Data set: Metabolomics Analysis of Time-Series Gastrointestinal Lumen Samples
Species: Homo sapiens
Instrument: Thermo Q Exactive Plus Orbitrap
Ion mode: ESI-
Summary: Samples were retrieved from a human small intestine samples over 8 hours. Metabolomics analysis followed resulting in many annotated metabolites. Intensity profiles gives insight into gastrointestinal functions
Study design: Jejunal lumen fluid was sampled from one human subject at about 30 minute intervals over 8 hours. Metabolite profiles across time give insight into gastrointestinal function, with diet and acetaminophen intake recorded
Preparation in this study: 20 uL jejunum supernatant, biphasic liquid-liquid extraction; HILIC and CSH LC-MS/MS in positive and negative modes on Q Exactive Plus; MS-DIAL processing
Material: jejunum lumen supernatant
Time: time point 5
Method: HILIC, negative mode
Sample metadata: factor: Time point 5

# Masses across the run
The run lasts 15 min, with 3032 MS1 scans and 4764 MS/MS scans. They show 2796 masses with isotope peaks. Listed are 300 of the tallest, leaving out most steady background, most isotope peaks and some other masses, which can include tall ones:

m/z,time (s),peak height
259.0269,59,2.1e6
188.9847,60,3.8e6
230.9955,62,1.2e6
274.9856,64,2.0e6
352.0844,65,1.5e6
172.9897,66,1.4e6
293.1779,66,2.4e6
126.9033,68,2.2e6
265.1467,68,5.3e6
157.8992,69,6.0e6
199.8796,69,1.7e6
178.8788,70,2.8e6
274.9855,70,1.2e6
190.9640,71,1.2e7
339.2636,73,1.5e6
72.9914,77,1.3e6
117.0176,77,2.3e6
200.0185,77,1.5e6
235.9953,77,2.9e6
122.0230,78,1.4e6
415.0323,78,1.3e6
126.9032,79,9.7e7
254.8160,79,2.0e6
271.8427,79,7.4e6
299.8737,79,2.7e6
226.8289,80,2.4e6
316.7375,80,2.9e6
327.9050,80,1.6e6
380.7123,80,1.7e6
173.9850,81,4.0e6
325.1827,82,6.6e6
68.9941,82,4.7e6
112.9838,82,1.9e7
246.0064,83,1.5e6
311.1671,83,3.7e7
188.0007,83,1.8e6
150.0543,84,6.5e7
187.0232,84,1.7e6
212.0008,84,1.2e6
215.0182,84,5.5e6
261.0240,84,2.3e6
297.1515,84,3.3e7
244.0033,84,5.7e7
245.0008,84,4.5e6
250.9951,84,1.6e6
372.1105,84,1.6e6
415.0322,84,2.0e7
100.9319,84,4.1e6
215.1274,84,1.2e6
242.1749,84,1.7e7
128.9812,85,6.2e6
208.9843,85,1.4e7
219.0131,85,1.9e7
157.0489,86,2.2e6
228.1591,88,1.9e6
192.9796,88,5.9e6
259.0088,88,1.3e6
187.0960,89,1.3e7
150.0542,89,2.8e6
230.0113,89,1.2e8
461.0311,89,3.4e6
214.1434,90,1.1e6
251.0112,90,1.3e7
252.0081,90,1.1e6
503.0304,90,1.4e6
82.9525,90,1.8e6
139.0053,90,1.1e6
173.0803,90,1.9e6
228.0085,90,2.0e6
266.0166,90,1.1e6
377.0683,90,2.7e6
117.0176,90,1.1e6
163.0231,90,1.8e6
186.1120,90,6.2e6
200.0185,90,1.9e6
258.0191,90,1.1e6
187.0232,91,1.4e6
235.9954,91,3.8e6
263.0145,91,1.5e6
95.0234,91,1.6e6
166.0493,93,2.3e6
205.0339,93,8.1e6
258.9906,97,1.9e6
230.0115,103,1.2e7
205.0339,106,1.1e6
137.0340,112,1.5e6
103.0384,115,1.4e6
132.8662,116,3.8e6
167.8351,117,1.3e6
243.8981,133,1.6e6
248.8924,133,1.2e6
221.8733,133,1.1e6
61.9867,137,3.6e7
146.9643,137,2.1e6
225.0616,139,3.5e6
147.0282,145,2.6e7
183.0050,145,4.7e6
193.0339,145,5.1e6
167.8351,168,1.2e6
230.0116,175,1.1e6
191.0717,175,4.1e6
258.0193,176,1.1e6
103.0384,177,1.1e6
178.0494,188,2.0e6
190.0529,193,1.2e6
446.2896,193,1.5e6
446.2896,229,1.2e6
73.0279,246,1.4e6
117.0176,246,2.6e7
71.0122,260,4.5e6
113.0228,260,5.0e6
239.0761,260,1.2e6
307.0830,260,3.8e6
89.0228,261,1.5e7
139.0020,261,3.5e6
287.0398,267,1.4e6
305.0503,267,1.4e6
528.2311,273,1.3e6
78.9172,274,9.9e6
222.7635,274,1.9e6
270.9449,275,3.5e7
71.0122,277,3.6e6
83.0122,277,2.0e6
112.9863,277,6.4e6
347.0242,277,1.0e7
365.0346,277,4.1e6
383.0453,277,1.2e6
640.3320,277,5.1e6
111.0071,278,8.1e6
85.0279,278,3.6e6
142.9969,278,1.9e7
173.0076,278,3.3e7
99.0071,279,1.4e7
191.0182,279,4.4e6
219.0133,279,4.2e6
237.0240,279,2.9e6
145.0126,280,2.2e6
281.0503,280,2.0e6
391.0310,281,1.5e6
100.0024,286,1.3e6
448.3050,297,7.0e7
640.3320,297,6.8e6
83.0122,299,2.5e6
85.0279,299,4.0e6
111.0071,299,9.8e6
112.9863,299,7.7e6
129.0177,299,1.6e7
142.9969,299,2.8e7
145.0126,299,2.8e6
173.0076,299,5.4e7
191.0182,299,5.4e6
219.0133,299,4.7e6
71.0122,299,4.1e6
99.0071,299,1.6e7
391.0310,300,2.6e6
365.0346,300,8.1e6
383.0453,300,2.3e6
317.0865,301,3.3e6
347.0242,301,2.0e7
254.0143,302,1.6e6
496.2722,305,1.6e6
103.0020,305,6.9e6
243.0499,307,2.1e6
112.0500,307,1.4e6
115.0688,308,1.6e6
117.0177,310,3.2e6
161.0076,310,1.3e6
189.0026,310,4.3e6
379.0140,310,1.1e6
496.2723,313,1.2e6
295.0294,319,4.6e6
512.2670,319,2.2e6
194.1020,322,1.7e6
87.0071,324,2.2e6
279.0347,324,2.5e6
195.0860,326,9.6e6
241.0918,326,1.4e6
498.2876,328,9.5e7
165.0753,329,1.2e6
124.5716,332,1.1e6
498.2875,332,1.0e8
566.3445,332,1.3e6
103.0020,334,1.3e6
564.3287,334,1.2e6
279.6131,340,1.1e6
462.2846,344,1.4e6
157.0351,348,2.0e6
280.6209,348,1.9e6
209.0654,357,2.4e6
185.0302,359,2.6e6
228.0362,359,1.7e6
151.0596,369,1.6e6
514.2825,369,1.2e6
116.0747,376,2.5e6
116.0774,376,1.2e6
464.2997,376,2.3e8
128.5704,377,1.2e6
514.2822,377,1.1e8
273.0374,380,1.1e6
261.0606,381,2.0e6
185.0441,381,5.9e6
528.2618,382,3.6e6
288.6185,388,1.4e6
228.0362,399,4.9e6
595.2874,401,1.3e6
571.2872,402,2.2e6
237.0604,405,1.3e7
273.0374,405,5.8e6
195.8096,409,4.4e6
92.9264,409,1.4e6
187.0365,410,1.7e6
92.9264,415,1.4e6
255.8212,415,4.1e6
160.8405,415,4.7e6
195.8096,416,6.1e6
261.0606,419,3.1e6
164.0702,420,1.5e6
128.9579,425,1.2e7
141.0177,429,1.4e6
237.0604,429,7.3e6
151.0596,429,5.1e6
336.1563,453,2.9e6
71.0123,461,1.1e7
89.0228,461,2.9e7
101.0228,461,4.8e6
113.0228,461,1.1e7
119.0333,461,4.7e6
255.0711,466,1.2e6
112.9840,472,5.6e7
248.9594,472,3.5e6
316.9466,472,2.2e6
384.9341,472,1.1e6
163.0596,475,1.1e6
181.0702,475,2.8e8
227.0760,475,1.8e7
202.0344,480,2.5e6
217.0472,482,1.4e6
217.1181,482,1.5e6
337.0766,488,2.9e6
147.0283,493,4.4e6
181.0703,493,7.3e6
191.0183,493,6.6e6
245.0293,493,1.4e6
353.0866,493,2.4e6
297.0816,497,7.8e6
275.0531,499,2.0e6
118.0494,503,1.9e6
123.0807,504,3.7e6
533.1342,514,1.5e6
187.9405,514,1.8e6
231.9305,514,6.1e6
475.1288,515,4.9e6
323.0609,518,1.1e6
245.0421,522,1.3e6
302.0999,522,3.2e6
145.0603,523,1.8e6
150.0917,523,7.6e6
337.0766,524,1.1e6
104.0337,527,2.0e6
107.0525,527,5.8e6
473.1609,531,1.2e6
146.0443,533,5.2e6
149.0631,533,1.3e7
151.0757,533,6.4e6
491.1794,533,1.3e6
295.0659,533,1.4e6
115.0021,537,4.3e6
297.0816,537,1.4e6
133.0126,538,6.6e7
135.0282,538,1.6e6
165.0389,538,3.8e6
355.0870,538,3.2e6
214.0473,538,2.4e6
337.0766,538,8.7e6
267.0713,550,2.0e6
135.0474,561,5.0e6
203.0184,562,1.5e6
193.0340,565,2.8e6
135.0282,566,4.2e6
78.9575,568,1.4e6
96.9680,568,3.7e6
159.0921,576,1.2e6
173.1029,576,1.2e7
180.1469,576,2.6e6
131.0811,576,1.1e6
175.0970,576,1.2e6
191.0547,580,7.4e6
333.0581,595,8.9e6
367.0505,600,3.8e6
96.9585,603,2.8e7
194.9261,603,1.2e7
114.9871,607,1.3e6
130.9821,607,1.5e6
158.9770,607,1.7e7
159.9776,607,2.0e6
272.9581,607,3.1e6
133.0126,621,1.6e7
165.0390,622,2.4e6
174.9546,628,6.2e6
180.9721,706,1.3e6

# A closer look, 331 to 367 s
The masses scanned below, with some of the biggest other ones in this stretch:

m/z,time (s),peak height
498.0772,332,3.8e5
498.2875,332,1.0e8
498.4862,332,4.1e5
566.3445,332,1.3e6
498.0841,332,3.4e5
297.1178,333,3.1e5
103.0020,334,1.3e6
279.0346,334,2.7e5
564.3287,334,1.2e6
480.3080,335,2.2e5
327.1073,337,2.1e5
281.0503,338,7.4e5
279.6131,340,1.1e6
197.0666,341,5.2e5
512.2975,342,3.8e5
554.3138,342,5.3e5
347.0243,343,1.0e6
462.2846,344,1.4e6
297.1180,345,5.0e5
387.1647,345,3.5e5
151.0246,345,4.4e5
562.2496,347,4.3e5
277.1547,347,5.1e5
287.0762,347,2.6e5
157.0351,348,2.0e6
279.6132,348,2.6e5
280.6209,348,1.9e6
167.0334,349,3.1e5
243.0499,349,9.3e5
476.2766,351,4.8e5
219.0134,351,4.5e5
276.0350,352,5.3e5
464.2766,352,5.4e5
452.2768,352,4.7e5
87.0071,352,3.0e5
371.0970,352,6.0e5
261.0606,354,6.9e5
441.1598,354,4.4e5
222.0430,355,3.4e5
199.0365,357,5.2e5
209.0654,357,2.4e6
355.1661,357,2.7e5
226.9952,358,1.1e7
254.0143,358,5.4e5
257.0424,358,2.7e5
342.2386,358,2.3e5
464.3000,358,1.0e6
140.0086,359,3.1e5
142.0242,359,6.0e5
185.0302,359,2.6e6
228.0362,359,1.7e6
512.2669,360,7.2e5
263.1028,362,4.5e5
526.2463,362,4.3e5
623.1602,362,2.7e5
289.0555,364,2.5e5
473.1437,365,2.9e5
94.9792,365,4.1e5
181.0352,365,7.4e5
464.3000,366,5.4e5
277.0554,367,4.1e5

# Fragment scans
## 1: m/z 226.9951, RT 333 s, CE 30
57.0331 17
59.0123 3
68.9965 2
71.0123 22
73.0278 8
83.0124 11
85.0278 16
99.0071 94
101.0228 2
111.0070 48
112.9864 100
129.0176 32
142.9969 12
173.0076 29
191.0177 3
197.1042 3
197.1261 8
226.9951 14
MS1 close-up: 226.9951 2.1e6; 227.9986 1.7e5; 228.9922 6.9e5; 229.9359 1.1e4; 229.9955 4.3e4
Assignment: Ion C6H8ClO7-, likely [M-H]- of C6H9ClO7; structure open.
Peak formulas, by exact mass: 226.9951 precursor; 173.0076 C6H5O6-; 142.9969 C5H3O5-; 129.0176 C5H5O4- (CH3ClO3 lost); 112.9864 C4HO4-; 111.0070 C5H3O3-; 99.0071 C4H3O3-; 85.0278 C4H5O2-; 83.0124 C4H3O2-; 73.0278 C3H5O2-; 71.0123 C3H3O2-; 57.0331 C3H5O-
Structure candidates, most likely first: 0.08 O=C1OC(C(O)CO)C2(O)OC12O as [M+Cl]-; 0.07 5-[(1S)-1,2-dihydroxyethyl]-4-hydroperoxyoxolane-2,3-dione, O=C1OC(C(O)CO)C(OO)C1=O as [M+Cl]-; 0.06 5-[(1S)-1,2-dihydroxyethyl]-3,3-dihydroxyoxolane-2,4-dione, O=C1OC(C(O)CO)C(=O)C1(O)O as [M+Cl]-; 0.04 O=C(O)C(O)C(O)C(Cl)C(O)C(=O)O as [M-H]- (in silico); 0.75 something else

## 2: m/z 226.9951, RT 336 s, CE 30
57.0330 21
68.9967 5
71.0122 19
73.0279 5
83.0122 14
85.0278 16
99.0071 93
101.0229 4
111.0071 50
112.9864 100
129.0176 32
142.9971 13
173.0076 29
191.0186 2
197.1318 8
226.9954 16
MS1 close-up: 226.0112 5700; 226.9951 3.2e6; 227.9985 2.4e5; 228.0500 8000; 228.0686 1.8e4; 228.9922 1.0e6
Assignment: Ion C6H8ClO7-, likely [M-H]- of C6H9ClO7; structure open.
Peak formulas, by exact mass: 226.9954 precursor; 173.0076 C6H5O6-; 142.9971 C5H3O5-; 129.0176 C5H5O4- (CH3ClO3 lost); 112.9864 C4HO4-; 111.0071 C5H3O3-; 99.0071 C4H3O3-; 85.0278 C4H5O2-; 83.0122 C4H3O2-; 73.0279 C3H5O2-; 71.0122 C3H3O2-; 68.9967 C3HO2-; 57.0330 C3H5O-
Structure candidates, most likely first: 0.08 O=C1OC(C(O)CO)C2(O)OC12O as [M+Cl]-; 0.07 5-[(1S)-1,2-dihydroxyethyl]-4-hydroperoxyoxolane-2,3-dione, O=C1OC(C(O)CO)C(OO)C1=O as [M+Cl]-; 0.06 5-[(1S)-1,2-dihydroxyethyl]-3,3-dihydroxyoxolane-2,4-dione, O=C1OC(C(O)CO)C(=O)C1(O)O as [M+Cl]-; 0.04 O=C(O)C(O)C(O)C(Cl)C(O)C(=O)O as [M-H]- (in silico); 0.75 something else

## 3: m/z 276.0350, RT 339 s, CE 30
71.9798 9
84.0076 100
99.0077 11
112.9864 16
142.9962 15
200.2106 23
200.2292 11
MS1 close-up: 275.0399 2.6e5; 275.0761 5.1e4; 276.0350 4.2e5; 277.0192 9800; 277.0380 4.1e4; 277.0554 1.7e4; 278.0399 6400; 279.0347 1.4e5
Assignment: Candidate ion formulas, none certain: C9H10NO9-, score 0.69. Top candidate: [M-H]- of C9H11NO9. Under C9H10NO9-: fragment formulas: 142.9962 C5H3O5-, 112.9864 C4HO4-, 99.0077 C4H3O3-, 84.0076 C3H2NO2-.

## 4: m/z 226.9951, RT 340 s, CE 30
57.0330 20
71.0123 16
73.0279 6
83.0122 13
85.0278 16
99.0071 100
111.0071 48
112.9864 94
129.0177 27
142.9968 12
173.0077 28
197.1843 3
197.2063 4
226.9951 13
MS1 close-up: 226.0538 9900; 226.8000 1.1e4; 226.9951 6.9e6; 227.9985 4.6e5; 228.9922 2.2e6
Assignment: Ion C6H8ClO7-, likely [M-H]- of C6H9ClO7; structure open.
Peak formulas, by exact mass: 226.9951 precursor; 173.0077 C6H5O6-; 142.9968 C5H3O5-; 129.0177 C5H5O4- (CH3ClO3 lost); 112.9864 C4HO4-; 111.0071 C5H3O3-; 99.0071 C4H3O3-; 85.0278 C4H5O2-; 83.0122 C4H3O2-; 73.0279 C3H5O2-; 71.0123 C3H3O2-; 57.0330 C3H5O-
Structure candidates, most likely first: 0.08 O=C1OC(C(O)CO)C2(O)OC12O as [M+Cl]-; 0.07 5-[(1S)-1,2-dihydroxyethyl]-4-hydroperoxyoxolane-2,3-dione, O=C1OC(C(O)CO)C(OO)C1=O as [M+Cl]-; 0.06 5-[(1S)-1,2-dihydroxyethyl]-3,3-dihydroxyoxolane-2,4-dione, O=C1OC(C(O)CO)C(=O)C1(O)O as [M+Cl]-; 0.04 O=C(O)C(O)C(O)C(Cl)C(O)C(=O)O as [M-H]- (in silico); 0.75 something else

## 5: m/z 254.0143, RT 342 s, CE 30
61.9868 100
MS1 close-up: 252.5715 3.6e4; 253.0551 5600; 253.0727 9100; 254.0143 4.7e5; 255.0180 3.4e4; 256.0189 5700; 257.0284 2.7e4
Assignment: Likely inorganic or metal-containing ion.

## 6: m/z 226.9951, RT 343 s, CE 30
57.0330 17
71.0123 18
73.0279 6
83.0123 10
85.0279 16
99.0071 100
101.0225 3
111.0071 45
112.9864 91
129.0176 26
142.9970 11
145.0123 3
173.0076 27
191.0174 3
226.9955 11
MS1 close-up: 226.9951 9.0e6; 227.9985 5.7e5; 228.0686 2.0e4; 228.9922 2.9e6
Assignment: Ion C6H8ClO7-, likely [M-H]- of C6H9ClO7; structure open.
Peak formulas, by exact mass: 226.9955 precursor; 173.0076 C6H5O6-; 142.9970 C5H3O5-; 129.0176 C5H5O4- (CH3ClO3 lost); 112.9864 C4HO4-; 111.0071 C5H3O3-; 99.0071 C4H3O3-; 85.0279 C4H5O2-; 83.0123 C4H3O2-; 73.0279 C3H5O2-; 71.0123 C3H3O2-; 57.0330 C3H5O-
Structure candidates, most likely first: 0.08 O=C1OC(C(O)CO)C2(O)OC12O as [M+Cl]-; 0.07 5-[(1S)-1,2-dihydroxyethyl]-4-hydroperoxyoxolane-2,3-dione, O=C1OC(C(O)CO)C(OO)C1=O as [M+Cl]-; 0.06 5-[(1S)-1,2-dihydroxyethyl]-3,3-dihydroxyoxolane-2,4-dione, O=C1OC(C(O)CO)C(=O)C1(O)O as [M+Cl]-; 0.04 O=C(O)C(O)C(O)C(Cl)C(O)C(=O)O as [M-H]- (in silico); 0.75 something else

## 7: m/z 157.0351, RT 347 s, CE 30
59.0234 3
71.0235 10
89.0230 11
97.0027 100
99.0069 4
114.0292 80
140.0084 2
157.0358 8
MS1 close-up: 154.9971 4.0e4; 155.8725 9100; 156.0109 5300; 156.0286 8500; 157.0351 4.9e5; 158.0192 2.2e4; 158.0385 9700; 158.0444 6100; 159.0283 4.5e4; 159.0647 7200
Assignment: Putatively Allantoin (C4H6N4O3, [M-H]-): NC(=O)NC1NC(=O)NC1=O Alternative with the same formula: allantonin (NC(=O)Nc1[nH]c(=O)[nH]c1O). (Organoheterocyclic compounds / Azoles).
Peak formulas, by exact mass: 157.0358 precursor; 140.0084 C4H2N3O3- (NH3 lost); 114.0292 C3H4N3O2- (HNCO lost); 97.0027 C3HN2O2- (CH4N2O lost); 71.0235 C2H3N2O- (C2H2N2O2 lost)

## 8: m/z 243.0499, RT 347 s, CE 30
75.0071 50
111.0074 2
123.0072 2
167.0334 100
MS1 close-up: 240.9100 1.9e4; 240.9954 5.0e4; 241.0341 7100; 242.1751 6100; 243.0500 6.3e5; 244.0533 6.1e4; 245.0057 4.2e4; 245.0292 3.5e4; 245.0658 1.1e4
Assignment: Composition C10H11O7-; not identified further.
Peak formulas, by exact mass: 167.0334 C8H7O4- (C2H4O3 lost); 75.0071 C2H3O3-

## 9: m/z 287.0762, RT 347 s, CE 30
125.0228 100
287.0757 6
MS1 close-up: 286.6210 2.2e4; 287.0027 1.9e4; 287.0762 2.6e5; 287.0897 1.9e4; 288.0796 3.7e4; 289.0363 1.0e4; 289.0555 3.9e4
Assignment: Ion formula probably C12H15O8-.
Peak formulas, by exact mass: 287.0757 precursor; 125.0228 C6H5O3-
Structure candidates for C12H16O8 [M-H]-, most likely first: 0.35 2-(2,5-dihydroxyphenoxy)-6-(hydroxymethyl)oxane-3,4,5-triol, OCC1OC(Oc2cc(O)ccc2O)C(O)C(O)C1O; 0.65 something else

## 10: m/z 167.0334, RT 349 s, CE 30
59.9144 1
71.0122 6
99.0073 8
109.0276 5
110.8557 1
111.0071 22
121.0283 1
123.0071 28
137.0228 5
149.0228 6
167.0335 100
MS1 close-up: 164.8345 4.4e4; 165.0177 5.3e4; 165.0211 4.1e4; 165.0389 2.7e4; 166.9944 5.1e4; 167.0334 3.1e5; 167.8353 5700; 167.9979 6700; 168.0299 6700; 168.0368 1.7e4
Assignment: Composition C8H7O4-; not identified further.
Peak formulas, by exact mass: 167.0335 precursor; 149.0228 C8H5O3- (H2O lost); 137.0228 C7H5O3- (CH2O lost); 121.0283 C7H5O2- (CH2O2 lost); 111.0071 C5H3O3- (C3H4O lost); 109.0276 C6H5O2- (C2H2O2 lost); 99.0073 C4H3O3- (C4H4O lost); 71.0122 C3H3O2- (C5H4O2 lost)

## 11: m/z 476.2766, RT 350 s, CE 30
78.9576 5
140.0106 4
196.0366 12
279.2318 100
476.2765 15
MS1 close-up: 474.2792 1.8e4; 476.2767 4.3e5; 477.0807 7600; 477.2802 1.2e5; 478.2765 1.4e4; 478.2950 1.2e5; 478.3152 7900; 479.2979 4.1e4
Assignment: LPE 18:2, C23H44NO7P, [M-H]-; lysophosphatidylethanolamine by its class-specific fragments.
Peak formulas, by exact mass: 476.2765 precursor; 279.2318 C18H31O2-; 78.9576 O3P-

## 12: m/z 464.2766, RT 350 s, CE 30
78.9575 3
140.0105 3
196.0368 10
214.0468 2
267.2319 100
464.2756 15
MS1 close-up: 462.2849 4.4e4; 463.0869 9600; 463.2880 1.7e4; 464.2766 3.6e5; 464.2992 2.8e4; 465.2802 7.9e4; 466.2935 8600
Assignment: LPE 17:1, C22H44NO7P, [M-H]-; lysophosphatidylethanolamine by its class-specific fragments.
Peak formulas, by exact mass: 464.2756 precursor; 267.2319 C17H31O2-

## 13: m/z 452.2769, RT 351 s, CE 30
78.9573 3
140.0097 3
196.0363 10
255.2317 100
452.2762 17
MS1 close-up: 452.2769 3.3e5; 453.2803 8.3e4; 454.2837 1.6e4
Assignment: LPE 16:0, C21H44NO7P, [M-H]-; lysophosphatidylethanolamine by its class-specific fragments.
Peak formulas, by exact mass: 452.2762 precursor; 255.2317 C16H31O2-

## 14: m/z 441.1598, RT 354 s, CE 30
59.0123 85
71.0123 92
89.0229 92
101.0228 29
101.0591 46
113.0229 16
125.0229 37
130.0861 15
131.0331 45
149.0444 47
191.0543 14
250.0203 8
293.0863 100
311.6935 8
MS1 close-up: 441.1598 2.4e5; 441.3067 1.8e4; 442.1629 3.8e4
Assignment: Ion C17H29O13-, likely [M+HCOO]- of C16H28O11; structure open. Likely class: Fatty Acyls.
Peak formulas, by exact mass: 293.0863 C11H17O9-; 191.0543 C7H11O6-; 149.0444 C5H9O5-; 131.0331 C5H7O4-; 125.0229 C6H5O3-; 113.0229 C5H5O3-; 101.0591 C5H9O2-; 101.0228 C4H5O3-; 89.0229 C3H5O3-; 71.0123 C3H3O2-; 59.0123 C2H3O2-
Structure candidates for C16H28O11 [M+HCOO]-, most likely first: 0.21 CCC(C)C(=O)OC1OC(COC2OCC(O)C(O)C2O)C(O)C(O)C1O; 0.12 CC(C)CC(=O)OC1OC(COC2OCC(O)C(O)C2O)C(O)C(O)C1O (in silico); 0.67 something else

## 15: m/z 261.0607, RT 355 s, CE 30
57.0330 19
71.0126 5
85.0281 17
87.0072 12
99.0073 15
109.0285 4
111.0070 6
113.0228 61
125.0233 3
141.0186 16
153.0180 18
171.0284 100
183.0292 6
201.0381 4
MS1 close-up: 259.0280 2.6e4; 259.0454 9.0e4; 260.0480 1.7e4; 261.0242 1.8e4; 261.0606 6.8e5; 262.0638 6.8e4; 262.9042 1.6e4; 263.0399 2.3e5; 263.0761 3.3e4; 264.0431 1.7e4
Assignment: Ion C10H13O8-, likely [M-H]- of C10H14O8; structure open.
Peak formulas, by exact mass: 201.0381 C8H9O6- (C2H4O2 lost); 183.0292 C8H7O5- (C2H6O3 lost); 171.0284 C7H7O5- (C3H6O3 lost); 153.0180 C7H5O4-; 141.0186 C6H5O4-; 113.0228 C5H5O3-; 111.0070 C5H3O3-; 109.0285 C6H5O2-; 99.0073 C4H3O3-; 87.0072 C3H3O3-; 85.0281 C4H5O2-; 71.0126 C3H3O2-; 57.0330 C3H5O-

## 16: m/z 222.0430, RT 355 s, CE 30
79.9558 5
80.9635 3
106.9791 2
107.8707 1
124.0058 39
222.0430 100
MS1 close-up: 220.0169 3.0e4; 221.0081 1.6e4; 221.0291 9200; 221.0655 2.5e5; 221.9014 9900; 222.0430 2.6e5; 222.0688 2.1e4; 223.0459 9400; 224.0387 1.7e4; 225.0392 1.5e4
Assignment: Ion C7H12NO5S-, likely [M-H]- of C7H13NO5S; structure open.
Peak formulas, by exact mass: 222.0430 precursor; 124.0058 C2H6NO3S- (C5H6O2 lost); 106.9791 C2H3O3S-; 80.9635 HO3S-
Structure candidates for C7H13NO5S [M-H]-, most likely first: 0.07 2-(4-oxopentanoylamino)ethanesulfonic acid, CC(=O)CCC(=O)NCCS(=O)(=O)O (in silico); 0.03 O=C(NCCS(=O)(=O)O)C1CCCO1 (in silico); 0.90 something else

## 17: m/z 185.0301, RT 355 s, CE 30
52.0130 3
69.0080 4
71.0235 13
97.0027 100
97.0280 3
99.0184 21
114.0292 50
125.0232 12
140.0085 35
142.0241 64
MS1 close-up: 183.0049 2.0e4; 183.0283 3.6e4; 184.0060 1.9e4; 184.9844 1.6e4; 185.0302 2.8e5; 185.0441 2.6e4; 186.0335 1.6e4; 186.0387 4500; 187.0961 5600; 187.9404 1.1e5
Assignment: Ion formula probably C5H5N4O4-.
Peak formulas, by exact mass: 142.0241 C4H4N3O3- (HNCO lost); 140.0085 C4H2N3O3- (CH3NO lost); 114.0292 C3H4N3O2- (C2HNO2 lost); 99.0184 C3H3N2O2- (C2H2N2O2 lost); 97.0027 C3HN2O2- (C2H4N2O2 lost); 71.0235 C2H3N2O-; 69.0080 C2HN2O-

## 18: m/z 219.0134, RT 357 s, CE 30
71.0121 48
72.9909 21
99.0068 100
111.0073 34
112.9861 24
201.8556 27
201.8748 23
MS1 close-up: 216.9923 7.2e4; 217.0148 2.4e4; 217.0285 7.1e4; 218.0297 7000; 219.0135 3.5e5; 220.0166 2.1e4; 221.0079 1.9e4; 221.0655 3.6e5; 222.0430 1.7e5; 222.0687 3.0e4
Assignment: Composition C7H7O8-; not identified further.
Peak formulas, by exact mass: 112.9861 C4HO4-; 111.0073 C5H3O3-; 99.0068 C4H3O3-; 72.9909 C2HO3-; 71.0121 C3H3O2-

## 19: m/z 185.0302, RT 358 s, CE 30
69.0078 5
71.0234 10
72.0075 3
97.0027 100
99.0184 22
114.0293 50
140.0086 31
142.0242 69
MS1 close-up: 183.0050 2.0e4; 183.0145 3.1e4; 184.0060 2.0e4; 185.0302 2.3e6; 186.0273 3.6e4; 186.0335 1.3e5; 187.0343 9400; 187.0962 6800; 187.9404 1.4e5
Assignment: Ion formula probably C5H5N4O4-.
Peak formulas, by exact mass: 142.0242 C4H4N3O3- (HNCO lost); 140.0086 C4H2N3O3- (CH3NO lost); 114.0293 C3H4N3O2- (C2HNO2 lost); 99.0184 C3H3N2O2- (C2H2N2O2 lost); 97.0027 C3HN2O2- (C2H4N2O2 lost); 71.0234 C2H3N2O-; 69.0078 C2HN2O-

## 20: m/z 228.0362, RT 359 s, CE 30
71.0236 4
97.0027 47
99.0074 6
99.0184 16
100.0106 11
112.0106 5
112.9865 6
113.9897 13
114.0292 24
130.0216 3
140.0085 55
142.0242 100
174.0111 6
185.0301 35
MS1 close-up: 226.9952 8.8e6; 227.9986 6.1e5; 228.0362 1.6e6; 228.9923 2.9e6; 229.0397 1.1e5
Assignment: Ion formula probably C6H6N5O5-.
Peak formulas, by exact mass: 185.0301 C5H5N4O4- (HNCO lost); 142.0242 C4H4N3O3- (C2H2N2O2 lost); 140.0085 C4H2N3O3- (C2H4N2O2 lost); 114.0292 C3H4N3O2-; 99.0184 C3H3N2O2-; 97.0027 C3HN2O2-; 71.0236 C2H3N2O-

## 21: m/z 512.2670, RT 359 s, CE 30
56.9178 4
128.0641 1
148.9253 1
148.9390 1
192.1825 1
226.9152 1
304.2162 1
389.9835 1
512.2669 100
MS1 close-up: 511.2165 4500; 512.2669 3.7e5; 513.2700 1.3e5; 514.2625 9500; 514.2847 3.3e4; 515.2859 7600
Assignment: Ion formula probably C26H42NO7S-. A better scan would help confirm this.

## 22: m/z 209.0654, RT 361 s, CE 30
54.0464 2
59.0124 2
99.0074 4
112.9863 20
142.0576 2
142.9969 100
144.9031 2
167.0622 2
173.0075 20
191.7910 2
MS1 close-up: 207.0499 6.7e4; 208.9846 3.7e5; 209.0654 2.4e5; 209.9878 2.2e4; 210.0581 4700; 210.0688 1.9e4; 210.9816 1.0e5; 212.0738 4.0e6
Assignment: Composition C7H13O7-; not identified further. Likely class: Organooxygen compounds.
Peak formulas, by exact mass: 142.9969 C5H3O5-; 112.9863 C4HO4-

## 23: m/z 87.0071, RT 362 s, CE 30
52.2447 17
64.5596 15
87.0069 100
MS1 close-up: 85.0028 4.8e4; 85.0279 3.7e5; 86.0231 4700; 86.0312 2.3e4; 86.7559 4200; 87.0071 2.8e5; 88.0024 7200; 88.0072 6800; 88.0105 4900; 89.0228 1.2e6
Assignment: Composition C3H3O3-; not identified further. May be an in-source fragment.

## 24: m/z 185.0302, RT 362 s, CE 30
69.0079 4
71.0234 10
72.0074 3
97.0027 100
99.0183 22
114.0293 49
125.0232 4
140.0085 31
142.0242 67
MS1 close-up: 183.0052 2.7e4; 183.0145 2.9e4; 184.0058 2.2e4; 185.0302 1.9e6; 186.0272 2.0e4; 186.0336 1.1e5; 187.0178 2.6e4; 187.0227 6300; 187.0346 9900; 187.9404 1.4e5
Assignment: Ion formula probably C5H5N4O4-.
Peak formulas, by exact mass: 142.0242 C4H4N3O3- (HNCO lost); 140.0085 C4H2N3O3- (CH3NO lost); 114.0293 C3H4N3O2- (C2HNO2 lost); 99.0183 C3H3N2O2- (C2H2N2O2 lost); 97.0027 C3HN2O2- (C2H4N2O2 lost); 71.0234 C2H3N2O-

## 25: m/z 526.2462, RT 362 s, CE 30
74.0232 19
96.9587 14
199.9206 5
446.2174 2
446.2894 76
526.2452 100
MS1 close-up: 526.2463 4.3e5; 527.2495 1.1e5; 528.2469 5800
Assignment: Ion C26H40NO8S-, likely [M-H]- of C26H41NO8S; structure open. Likely class: Steroids and steroid derivatives.
Peak formulas, by exact mass: 526.2452 precursor; 446.2894 C26H40NO5- (SO3 lost); 96.9587 HO4S-; 74.0232 C2H4NO2-
Structure candidates for C26H41NO8S [M-H]-, most likely first: 0.11 CC(CCC(=O)NCC(=O)O)C1CCC2C3C(=O)CC4CC(OS(=O)(=O)O)CCC4(C)C3CCC12C (in silico); 0.89 something else

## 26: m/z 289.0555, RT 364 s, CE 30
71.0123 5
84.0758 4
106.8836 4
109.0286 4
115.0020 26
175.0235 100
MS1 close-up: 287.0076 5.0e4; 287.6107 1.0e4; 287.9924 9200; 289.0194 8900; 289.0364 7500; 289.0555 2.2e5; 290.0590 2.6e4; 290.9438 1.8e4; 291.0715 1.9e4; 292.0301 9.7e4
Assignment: Candidate ion formulas, none certain: C11H13O9-, score 0.78. Under C11H13O9-: assigned ions: 175.0235 C6H7O6-, 115.0020 C4H3O4-, 71.0123 C3H3O2-.

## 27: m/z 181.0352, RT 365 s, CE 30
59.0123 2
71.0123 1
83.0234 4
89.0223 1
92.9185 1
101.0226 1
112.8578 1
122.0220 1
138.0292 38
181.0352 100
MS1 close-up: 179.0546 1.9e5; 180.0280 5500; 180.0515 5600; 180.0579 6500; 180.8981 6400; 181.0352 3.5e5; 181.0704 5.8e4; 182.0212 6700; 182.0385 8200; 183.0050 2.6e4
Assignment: Composition C6H5N4O3-; not identified further. Likely class: Imidazopyrimidines.
Peak formulas, by exact mass: 181.0352 precursor; 138.0292 C5H4N3O2- (HNCO lost); 83.0234 C3H3N2O- (C3H2N2O2 lost); 59.0123 C2H3O2-

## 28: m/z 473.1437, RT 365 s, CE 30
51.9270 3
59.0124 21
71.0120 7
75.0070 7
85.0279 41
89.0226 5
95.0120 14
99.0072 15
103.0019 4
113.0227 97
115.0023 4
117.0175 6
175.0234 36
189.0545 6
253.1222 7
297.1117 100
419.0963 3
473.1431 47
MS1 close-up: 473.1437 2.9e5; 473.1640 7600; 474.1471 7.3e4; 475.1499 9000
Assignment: Composition C24H25O10-; not identified further.
Peak formulas, by exact mass: 473.1431 precursor; 297.1117 C18H17O4-; 253.1222 C17H17O2-; 189.0545 C11H9O3-; 175.0234 C6H7O6-; 117.0175 C4H5O4-; 113.0227 C5H5O3-; 99.0072 C4H3O3-; 95.0120 C5H3O2-; 89.0226 C3H5O3-; 85.0279 C4H5O2-; 75.0070 C2H3O3-; 71.0120 C3H3O2-; 59.0124 C2H3O2-

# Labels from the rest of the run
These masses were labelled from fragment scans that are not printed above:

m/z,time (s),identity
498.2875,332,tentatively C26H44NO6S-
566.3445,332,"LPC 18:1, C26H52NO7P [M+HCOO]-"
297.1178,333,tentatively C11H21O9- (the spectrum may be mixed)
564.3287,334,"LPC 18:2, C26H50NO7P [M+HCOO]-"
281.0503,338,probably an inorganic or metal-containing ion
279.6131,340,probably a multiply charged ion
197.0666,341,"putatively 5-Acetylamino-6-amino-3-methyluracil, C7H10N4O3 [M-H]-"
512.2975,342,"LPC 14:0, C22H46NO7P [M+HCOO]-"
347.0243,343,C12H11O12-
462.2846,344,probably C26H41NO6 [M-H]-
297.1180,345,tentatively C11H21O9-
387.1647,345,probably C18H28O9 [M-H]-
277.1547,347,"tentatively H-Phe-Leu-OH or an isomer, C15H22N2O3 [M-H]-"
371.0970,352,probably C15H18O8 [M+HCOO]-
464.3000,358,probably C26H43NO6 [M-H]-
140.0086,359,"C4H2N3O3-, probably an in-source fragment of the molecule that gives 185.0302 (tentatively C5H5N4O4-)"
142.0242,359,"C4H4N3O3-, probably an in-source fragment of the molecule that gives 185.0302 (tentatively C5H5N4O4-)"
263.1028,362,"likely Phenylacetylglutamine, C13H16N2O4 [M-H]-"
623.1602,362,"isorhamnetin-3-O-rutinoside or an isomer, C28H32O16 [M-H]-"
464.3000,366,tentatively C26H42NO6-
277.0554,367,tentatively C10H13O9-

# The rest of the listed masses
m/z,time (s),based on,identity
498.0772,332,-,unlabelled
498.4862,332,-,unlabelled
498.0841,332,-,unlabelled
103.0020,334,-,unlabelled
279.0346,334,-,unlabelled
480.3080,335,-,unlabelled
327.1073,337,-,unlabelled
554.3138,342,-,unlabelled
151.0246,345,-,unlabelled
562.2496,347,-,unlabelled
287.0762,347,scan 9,tentatively C12H15O8-
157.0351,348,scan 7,"putatively Allantoin or an isomer, C4H6N4O3 [M-H]-"
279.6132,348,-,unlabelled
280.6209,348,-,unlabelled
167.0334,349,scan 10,C8H7O4-
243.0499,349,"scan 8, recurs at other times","C10H11O7- (perhaps background, or a peak's tail)"
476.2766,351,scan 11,"LPE 18:2, C23H44NO7P [M-H]-"
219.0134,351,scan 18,C7H7O8-
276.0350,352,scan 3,unlabelled
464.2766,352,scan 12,"LPE 17:1, C22H44NO7P [M-H]-"
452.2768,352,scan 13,"LPE 16:0, C21H44NO7P [M-H]-"
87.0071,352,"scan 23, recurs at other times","probably C3H3O3- (perhaps background, or a peak's tail)"
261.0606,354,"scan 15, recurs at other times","probably C10H14O8 [M-H]- (perhaps background, or a peak's tail)"
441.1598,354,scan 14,probably C16H28O11 [M+HCOO]-
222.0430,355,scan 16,probably C7H13NO5S [M-H]-
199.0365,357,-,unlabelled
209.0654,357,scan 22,C7H13O7-
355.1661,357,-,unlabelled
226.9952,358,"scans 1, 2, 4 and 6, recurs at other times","probably C6H9ClO7 [M-H]- (perhaps background, or a peak's tail)"
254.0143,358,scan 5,probably an inorganic or metal-containing ion
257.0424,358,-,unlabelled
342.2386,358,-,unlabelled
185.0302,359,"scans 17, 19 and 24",tentatively C5H5N4O4-
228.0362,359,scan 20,tentatively C6H6N5O5-
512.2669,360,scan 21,tentatively C26H42NO7S-
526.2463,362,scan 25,probably C26H41NO8S [M-H]-
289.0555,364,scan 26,unlabelled
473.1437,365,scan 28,C24H25O10-
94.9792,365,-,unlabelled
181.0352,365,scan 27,C6H5N4O3-